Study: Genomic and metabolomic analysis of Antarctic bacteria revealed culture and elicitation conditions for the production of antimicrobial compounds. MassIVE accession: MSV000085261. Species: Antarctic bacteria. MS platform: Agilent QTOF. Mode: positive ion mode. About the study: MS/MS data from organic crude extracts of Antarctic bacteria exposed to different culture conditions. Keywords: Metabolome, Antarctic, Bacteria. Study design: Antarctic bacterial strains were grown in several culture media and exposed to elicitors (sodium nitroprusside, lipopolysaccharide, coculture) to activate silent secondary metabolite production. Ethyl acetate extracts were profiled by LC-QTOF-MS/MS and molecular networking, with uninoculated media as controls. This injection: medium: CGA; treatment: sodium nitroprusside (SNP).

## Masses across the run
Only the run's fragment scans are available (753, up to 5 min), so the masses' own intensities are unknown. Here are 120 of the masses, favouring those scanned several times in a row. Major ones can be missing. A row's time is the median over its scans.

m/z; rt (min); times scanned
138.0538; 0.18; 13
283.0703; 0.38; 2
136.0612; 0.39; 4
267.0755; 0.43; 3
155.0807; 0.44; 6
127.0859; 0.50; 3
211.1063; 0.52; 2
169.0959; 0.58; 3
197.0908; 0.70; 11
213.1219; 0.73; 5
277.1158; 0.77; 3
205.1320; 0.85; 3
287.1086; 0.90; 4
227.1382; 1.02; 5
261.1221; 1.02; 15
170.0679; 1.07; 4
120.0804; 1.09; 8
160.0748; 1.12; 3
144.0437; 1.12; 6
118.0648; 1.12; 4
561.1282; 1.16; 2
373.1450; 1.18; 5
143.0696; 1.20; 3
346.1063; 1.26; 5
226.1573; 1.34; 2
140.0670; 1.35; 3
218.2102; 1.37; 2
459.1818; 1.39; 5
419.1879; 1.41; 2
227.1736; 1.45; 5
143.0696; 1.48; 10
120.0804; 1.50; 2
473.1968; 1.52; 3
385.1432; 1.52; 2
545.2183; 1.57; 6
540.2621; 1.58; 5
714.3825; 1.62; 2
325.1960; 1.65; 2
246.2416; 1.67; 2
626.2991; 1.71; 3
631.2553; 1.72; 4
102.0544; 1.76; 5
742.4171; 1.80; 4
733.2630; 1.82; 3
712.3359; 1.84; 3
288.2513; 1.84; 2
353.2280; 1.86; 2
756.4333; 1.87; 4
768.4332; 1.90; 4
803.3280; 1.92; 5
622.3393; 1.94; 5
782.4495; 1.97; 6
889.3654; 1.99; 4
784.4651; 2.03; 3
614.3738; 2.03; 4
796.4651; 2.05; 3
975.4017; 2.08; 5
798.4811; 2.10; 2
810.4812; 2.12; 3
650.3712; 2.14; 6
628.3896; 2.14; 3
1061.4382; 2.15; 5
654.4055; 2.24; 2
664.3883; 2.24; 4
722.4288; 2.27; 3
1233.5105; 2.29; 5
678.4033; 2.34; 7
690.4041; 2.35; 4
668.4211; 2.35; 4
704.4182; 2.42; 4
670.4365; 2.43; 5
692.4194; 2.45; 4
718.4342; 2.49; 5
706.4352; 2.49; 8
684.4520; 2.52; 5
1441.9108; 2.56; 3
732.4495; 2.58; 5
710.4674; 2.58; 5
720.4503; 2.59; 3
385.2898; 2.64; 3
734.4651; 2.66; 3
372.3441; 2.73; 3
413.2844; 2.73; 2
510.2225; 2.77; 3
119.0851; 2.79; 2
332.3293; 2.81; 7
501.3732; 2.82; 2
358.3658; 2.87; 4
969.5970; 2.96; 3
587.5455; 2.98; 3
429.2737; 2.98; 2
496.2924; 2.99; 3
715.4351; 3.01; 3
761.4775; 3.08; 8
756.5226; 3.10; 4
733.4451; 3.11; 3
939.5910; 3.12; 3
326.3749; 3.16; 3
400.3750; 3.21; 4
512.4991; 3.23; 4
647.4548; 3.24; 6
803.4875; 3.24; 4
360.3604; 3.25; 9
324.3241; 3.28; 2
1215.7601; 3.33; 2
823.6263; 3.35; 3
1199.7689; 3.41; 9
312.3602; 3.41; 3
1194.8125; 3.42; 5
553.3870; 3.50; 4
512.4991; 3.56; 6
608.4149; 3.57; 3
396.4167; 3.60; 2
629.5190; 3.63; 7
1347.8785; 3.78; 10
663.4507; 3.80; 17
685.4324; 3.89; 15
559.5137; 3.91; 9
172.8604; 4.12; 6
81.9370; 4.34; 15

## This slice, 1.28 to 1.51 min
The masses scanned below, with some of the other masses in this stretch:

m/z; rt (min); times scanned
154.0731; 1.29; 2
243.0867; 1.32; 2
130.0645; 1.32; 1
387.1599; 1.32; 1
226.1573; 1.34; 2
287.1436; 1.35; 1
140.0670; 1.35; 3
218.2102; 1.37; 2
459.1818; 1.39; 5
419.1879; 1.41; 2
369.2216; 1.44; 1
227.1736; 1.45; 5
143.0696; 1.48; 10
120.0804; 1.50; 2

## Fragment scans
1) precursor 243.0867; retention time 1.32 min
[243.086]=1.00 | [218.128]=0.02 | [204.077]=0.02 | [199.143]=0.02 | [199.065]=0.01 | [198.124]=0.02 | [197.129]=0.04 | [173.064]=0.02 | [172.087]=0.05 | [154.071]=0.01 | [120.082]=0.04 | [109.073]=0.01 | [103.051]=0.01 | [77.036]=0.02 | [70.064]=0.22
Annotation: Ion formula C12H11N4O2+; adduct and structure open. This scan alone may not settle the call.

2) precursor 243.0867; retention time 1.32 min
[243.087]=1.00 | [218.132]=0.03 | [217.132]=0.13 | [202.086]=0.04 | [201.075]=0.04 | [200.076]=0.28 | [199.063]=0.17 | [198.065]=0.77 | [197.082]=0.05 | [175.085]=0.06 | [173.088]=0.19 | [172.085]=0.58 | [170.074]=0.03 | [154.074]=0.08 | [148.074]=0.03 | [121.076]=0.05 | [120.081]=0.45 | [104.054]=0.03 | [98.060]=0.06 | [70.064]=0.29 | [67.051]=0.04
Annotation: Ion formula C12H11N4O2+; adduct and structure open. This scan alone may not settle the call.

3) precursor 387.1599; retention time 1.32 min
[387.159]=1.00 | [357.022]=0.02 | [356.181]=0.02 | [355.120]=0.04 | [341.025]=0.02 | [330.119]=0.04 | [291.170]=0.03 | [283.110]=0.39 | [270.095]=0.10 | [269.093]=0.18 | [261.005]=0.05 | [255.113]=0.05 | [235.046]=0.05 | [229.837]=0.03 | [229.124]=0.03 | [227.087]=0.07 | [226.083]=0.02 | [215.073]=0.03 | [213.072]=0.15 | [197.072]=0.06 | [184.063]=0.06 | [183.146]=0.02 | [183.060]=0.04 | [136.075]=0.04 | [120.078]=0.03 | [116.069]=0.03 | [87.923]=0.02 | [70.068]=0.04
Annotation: Tentative composition C24H20N4Na+. Another ion of the same compound would help confirm this. Confidence 0.51.
Peaks: 387.159 precursor; 227.087 C18H11+; 120.078 C6H11NNa+

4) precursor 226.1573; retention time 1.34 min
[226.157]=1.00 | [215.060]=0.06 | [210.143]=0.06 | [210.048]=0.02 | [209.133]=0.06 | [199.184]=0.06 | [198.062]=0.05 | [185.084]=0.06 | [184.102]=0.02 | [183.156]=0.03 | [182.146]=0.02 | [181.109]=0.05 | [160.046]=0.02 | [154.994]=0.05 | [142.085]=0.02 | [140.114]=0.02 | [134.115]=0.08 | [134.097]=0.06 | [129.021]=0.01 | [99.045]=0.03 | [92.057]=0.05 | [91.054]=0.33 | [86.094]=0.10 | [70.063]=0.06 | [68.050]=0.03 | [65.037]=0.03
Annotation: Tentative composition C16H20N+. This scan alone may not settle the call.

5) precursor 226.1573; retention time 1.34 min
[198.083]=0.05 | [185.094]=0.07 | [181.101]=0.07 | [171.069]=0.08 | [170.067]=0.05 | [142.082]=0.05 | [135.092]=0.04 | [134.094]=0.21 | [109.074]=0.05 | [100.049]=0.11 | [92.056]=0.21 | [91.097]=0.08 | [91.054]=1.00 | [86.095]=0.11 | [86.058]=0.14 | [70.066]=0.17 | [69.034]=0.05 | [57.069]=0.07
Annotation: Tentative composition C16H20N+. Confidence 0.80.
Peaks: 181.101 C14H13+ loss of C2H7N; 91.054 C7H7+; 86.095 C5H12N+; 70.066 C4H8N+; 57.069 C4H9+

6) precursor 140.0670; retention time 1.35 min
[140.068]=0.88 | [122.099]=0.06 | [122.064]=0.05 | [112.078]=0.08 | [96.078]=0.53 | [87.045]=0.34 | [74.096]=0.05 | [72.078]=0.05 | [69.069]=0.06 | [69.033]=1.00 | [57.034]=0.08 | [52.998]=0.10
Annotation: Tentative composition C5H11NNaO2+. This scan alone may not settle the call. Confidence 0.71.
Peaks: 140.068 precursor; 96.078 C4H11NNa+ loss of CO2; 87.045 C4H7O2+ loss of CH4NNa; 69.069 C5H9+ loss of H2NNaO2; 69.033 C4H5O+; 57.034 C3H5O+ loss of C2H6NNaO; 52.998 CH2NaO+ loss of C4H9NO

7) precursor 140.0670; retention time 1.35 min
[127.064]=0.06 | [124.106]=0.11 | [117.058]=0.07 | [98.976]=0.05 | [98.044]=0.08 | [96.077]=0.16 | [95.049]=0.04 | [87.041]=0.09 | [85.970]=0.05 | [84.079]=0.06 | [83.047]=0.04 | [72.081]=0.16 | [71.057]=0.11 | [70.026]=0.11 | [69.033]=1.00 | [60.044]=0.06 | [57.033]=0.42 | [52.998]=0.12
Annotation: Tentative composition C5H11NNaO2+. This scan alone may not settle the call. Confidence 0.72.
Peaks: 96.077 C4H11NNa+ loss of CO2; 83.047 C3H8NaO+ loss of C2H3NO; 72.081 C4H10N+ loss of CHNaO2; 70.026 CH5NNaO+ loss of C4H6O; 69.033 C4H5O+; 60.044 C2H6NO+ loss of C3H5NaO; 57.033 C3H5O+ loss of C2H6NNaO; 52.998 CH2NaO+ loss of C4H9NO

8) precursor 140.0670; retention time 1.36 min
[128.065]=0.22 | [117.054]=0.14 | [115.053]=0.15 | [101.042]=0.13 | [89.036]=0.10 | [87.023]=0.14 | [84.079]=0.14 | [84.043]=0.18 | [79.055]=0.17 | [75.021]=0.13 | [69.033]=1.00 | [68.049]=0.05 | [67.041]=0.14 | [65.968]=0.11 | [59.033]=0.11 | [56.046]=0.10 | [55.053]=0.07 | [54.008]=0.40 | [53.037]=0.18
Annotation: Tentative composition C5H11NNaO2+. This scan alone may not settle the call. Confidence 0.72.
Peaks: 69.033 C4H5O+; 68.049 C4H6N+; 55.053 C4H7+ loss of CH4NNaO2

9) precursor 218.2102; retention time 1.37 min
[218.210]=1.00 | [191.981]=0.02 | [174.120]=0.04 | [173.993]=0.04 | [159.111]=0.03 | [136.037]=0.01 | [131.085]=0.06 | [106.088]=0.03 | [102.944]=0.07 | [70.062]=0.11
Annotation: Ion formula C12H28NO2+; adduct and structure open. This scan alone may not settle the call.

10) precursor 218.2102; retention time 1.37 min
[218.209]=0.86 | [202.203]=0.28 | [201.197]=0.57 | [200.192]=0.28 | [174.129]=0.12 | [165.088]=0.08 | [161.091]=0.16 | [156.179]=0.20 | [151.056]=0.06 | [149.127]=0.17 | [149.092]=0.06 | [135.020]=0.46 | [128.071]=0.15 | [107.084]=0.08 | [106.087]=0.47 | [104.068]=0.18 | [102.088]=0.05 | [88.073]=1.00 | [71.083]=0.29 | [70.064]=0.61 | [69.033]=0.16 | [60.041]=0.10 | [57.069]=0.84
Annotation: Ion formula C12H28NO2+; adduct and structure open. Some main peaks are unassigned, so the spectrum may be mixed.

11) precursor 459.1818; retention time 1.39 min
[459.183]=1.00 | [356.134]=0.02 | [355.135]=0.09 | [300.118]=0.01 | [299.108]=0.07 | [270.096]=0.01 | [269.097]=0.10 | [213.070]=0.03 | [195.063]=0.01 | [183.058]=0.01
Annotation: Ion C19H32NaO11+, likely [M+Na]+ of C19H32O11; structure open. Confidence 0.92. Class: Carboxylic acids and derivatives. This scan alone may not settle the call.
Candidates for C19H32O11 [M+Na]+, with the chance of each: CC(O)CC(=O)OC(C)CC(=O)OC(C)CC(=O)OC(C)CC(=O)OCC(O)CO: 35%; none of these: 65%
Peaks: 459.183 precursor; 299.108 C12H20NaO7+; 269.097 C11H18NaO6+; 213.070 C17H9+

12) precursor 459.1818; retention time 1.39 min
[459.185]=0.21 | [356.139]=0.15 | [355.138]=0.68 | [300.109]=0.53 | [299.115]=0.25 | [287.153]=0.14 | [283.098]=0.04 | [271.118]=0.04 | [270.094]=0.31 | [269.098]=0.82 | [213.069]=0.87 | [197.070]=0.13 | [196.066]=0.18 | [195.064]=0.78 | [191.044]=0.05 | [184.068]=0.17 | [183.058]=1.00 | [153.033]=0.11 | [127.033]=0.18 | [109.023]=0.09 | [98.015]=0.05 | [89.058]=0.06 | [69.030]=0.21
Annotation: Ion C19H32NaO11+, likely [M+Na]+ of C19H32O11; structure open. Confidence 0.92. Class: Carboxylic acids and derivatives. This scan alone may not settle the call.
Candidates for C19H32O11 [M+Na]+, with the chance of each: CC(O)CC(=O)OC(C)CC(=O)OC(C)CC(=O)OC(C)CC(=O)OCC(O)CO: 35%; none of these: 65%
Peaks: 459.185 precursor; 271.118 C13H19O6+; 213.069 C17H9+; 89.058 C4H9O2+; 69.030 C2H6NaO+

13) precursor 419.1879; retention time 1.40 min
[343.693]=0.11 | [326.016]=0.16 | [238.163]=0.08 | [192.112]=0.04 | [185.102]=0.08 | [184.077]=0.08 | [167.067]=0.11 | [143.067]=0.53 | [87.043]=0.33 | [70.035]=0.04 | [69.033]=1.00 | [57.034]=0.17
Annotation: Low-mass fragments fit 87.043 C4H7O2+, 57.034 C3H5O+.

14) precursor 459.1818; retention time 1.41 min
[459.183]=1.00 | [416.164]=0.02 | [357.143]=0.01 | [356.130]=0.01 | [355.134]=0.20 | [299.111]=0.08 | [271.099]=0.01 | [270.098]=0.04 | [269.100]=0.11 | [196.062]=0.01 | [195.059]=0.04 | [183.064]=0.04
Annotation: Tentatively CC(O)CC(=O)OC(C)CC(=O)OC(C)CC(=O)OC(C)CC(=O)OCC(O)CO or a related isomer (C19H32O11, [M+Na]+). Confidence 0.50.
Candidates for C19H32O11 [M+Na]+, with the chance of each: CC(O)CC(=O)OC(C)CC(=O)OC(C)CC(=O)OC(C)CC(=O)OCC(O)CO: 39%; none of these: 61%
Peaks: 459.183 precursor; 355.134 C15H24NaO8+; 183.064 C9H11O4+

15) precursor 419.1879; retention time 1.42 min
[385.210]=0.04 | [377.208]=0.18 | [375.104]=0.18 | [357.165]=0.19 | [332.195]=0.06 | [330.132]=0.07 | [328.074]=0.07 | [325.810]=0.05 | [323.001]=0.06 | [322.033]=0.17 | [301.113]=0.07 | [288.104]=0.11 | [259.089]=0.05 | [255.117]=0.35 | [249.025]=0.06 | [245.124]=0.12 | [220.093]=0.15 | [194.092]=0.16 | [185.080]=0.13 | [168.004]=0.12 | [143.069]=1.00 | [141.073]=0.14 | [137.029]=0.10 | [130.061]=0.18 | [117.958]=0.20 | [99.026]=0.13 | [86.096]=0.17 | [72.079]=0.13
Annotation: Low-mass fragments fit 86.096 C5H12N+, 72.079 C4H10N+.

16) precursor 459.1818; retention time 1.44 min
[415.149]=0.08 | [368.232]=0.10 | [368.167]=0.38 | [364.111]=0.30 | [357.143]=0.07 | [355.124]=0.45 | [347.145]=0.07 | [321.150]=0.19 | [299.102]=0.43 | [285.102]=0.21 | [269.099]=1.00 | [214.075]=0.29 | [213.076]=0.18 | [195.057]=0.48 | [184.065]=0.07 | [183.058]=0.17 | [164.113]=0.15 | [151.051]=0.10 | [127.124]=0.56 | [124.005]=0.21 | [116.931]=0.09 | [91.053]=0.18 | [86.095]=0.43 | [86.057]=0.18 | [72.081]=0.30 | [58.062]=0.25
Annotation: Low-mass fragments fit 127.124 C7H15N2+, 86.095 C5H12N+, 72.081 C4H10N+.

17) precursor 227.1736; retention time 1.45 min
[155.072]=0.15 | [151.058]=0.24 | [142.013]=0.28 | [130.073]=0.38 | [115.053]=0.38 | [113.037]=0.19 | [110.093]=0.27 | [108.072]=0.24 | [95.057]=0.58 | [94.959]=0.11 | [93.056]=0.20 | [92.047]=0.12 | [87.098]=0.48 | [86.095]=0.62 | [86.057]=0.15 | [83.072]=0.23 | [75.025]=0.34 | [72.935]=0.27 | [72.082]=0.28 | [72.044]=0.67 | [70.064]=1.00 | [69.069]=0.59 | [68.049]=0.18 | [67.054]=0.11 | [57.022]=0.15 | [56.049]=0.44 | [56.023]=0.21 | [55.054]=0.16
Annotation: Tentative composition C12H23N2O2+. Confidence 0.53.
Candidates for C12H22N2O2 [M+H]+, with the chance of each: Cyclo-(Leu-Ile), CCC(C)C1N=C(O)C(CC(C)C)N=C1O: 15%; 1,8-diazacyclotetradeca-7,14-diene-7,14-diol, OC1=NCCCCCC(O)=NCCCCC1: 10%; CC(C1CC1)N(C)C(=O)COC1(C)CNC1: 3%; none of these: 72%
Peaks: 115.053 C9H7+; 113.037 C9H5+; 86.095 C5H12N+; 72.044 C3H6NO+; 70.064 C4H8N+; 69.069 C5H9+; 68.049 C4H6N+; 67.054 C5H7+; 56.049 C3H6N+; 55.054 C4H7+

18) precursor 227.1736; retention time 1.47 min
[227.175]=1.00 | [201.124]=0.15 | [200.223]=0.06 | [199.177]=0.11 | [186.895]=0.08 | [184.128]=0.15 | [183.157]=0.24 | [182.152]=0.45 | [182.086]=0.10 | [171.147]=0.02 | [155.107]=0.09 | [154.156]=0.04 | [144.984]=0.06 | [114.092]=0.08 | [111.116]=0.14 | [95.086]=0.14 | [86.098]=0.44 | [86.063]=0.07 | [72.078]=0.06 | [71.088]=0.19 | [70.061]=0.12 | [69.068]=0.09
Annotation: Tentative composition C12H23N2O2+.

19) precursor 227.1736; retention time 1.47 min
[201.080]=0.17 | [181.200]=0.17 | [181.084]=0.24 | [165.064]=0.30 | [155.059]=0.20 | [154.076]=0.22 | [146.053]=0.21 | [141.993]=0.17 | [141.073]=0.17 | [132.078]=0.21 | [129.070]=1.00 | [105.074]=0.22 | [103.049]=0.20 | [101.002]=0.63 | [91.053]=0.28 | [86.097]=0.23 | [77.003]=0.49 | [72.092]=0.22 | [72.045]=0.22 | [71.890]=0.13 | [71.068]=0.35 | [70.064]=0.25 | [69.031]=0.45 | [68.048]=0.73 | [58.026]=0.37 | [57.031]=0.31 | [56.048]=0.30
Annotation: Tentative composition C12H23N2O2+. This scan alone may not settle the call. Some main peaks are unassigned, so the spectrum may be mixed.

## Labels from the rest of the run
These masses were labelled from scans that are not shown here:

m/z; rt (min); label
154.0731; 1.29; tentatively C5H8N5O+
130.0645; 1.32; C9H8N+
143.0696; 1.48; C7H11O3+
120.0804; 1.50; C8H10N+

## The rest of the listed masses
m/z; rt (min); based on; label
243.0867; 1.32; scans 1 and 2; probably C12H11N4O2+
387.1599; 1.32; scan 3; tentatively C24H20N4Na+
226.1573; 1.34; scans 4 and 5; tentatively C16H20N+
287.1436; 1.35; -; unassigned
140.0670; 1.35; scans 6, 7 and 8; tentatively C5H11NNaO2+
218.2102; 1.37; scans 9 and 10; probably C12H28NO2+
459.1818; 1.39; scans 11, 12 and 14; tentatively CC(O)CC(=O)OC(C)CC(=O)OC(C)CC(=O)OC(C)CC(=O)OCC(O)CO or an isomer, C19H32O11 [M+Na]+
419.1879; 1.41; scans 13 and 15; unassigned
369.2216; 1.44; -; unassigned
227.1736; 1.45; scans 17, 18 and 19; tentatively C12H23N2O2+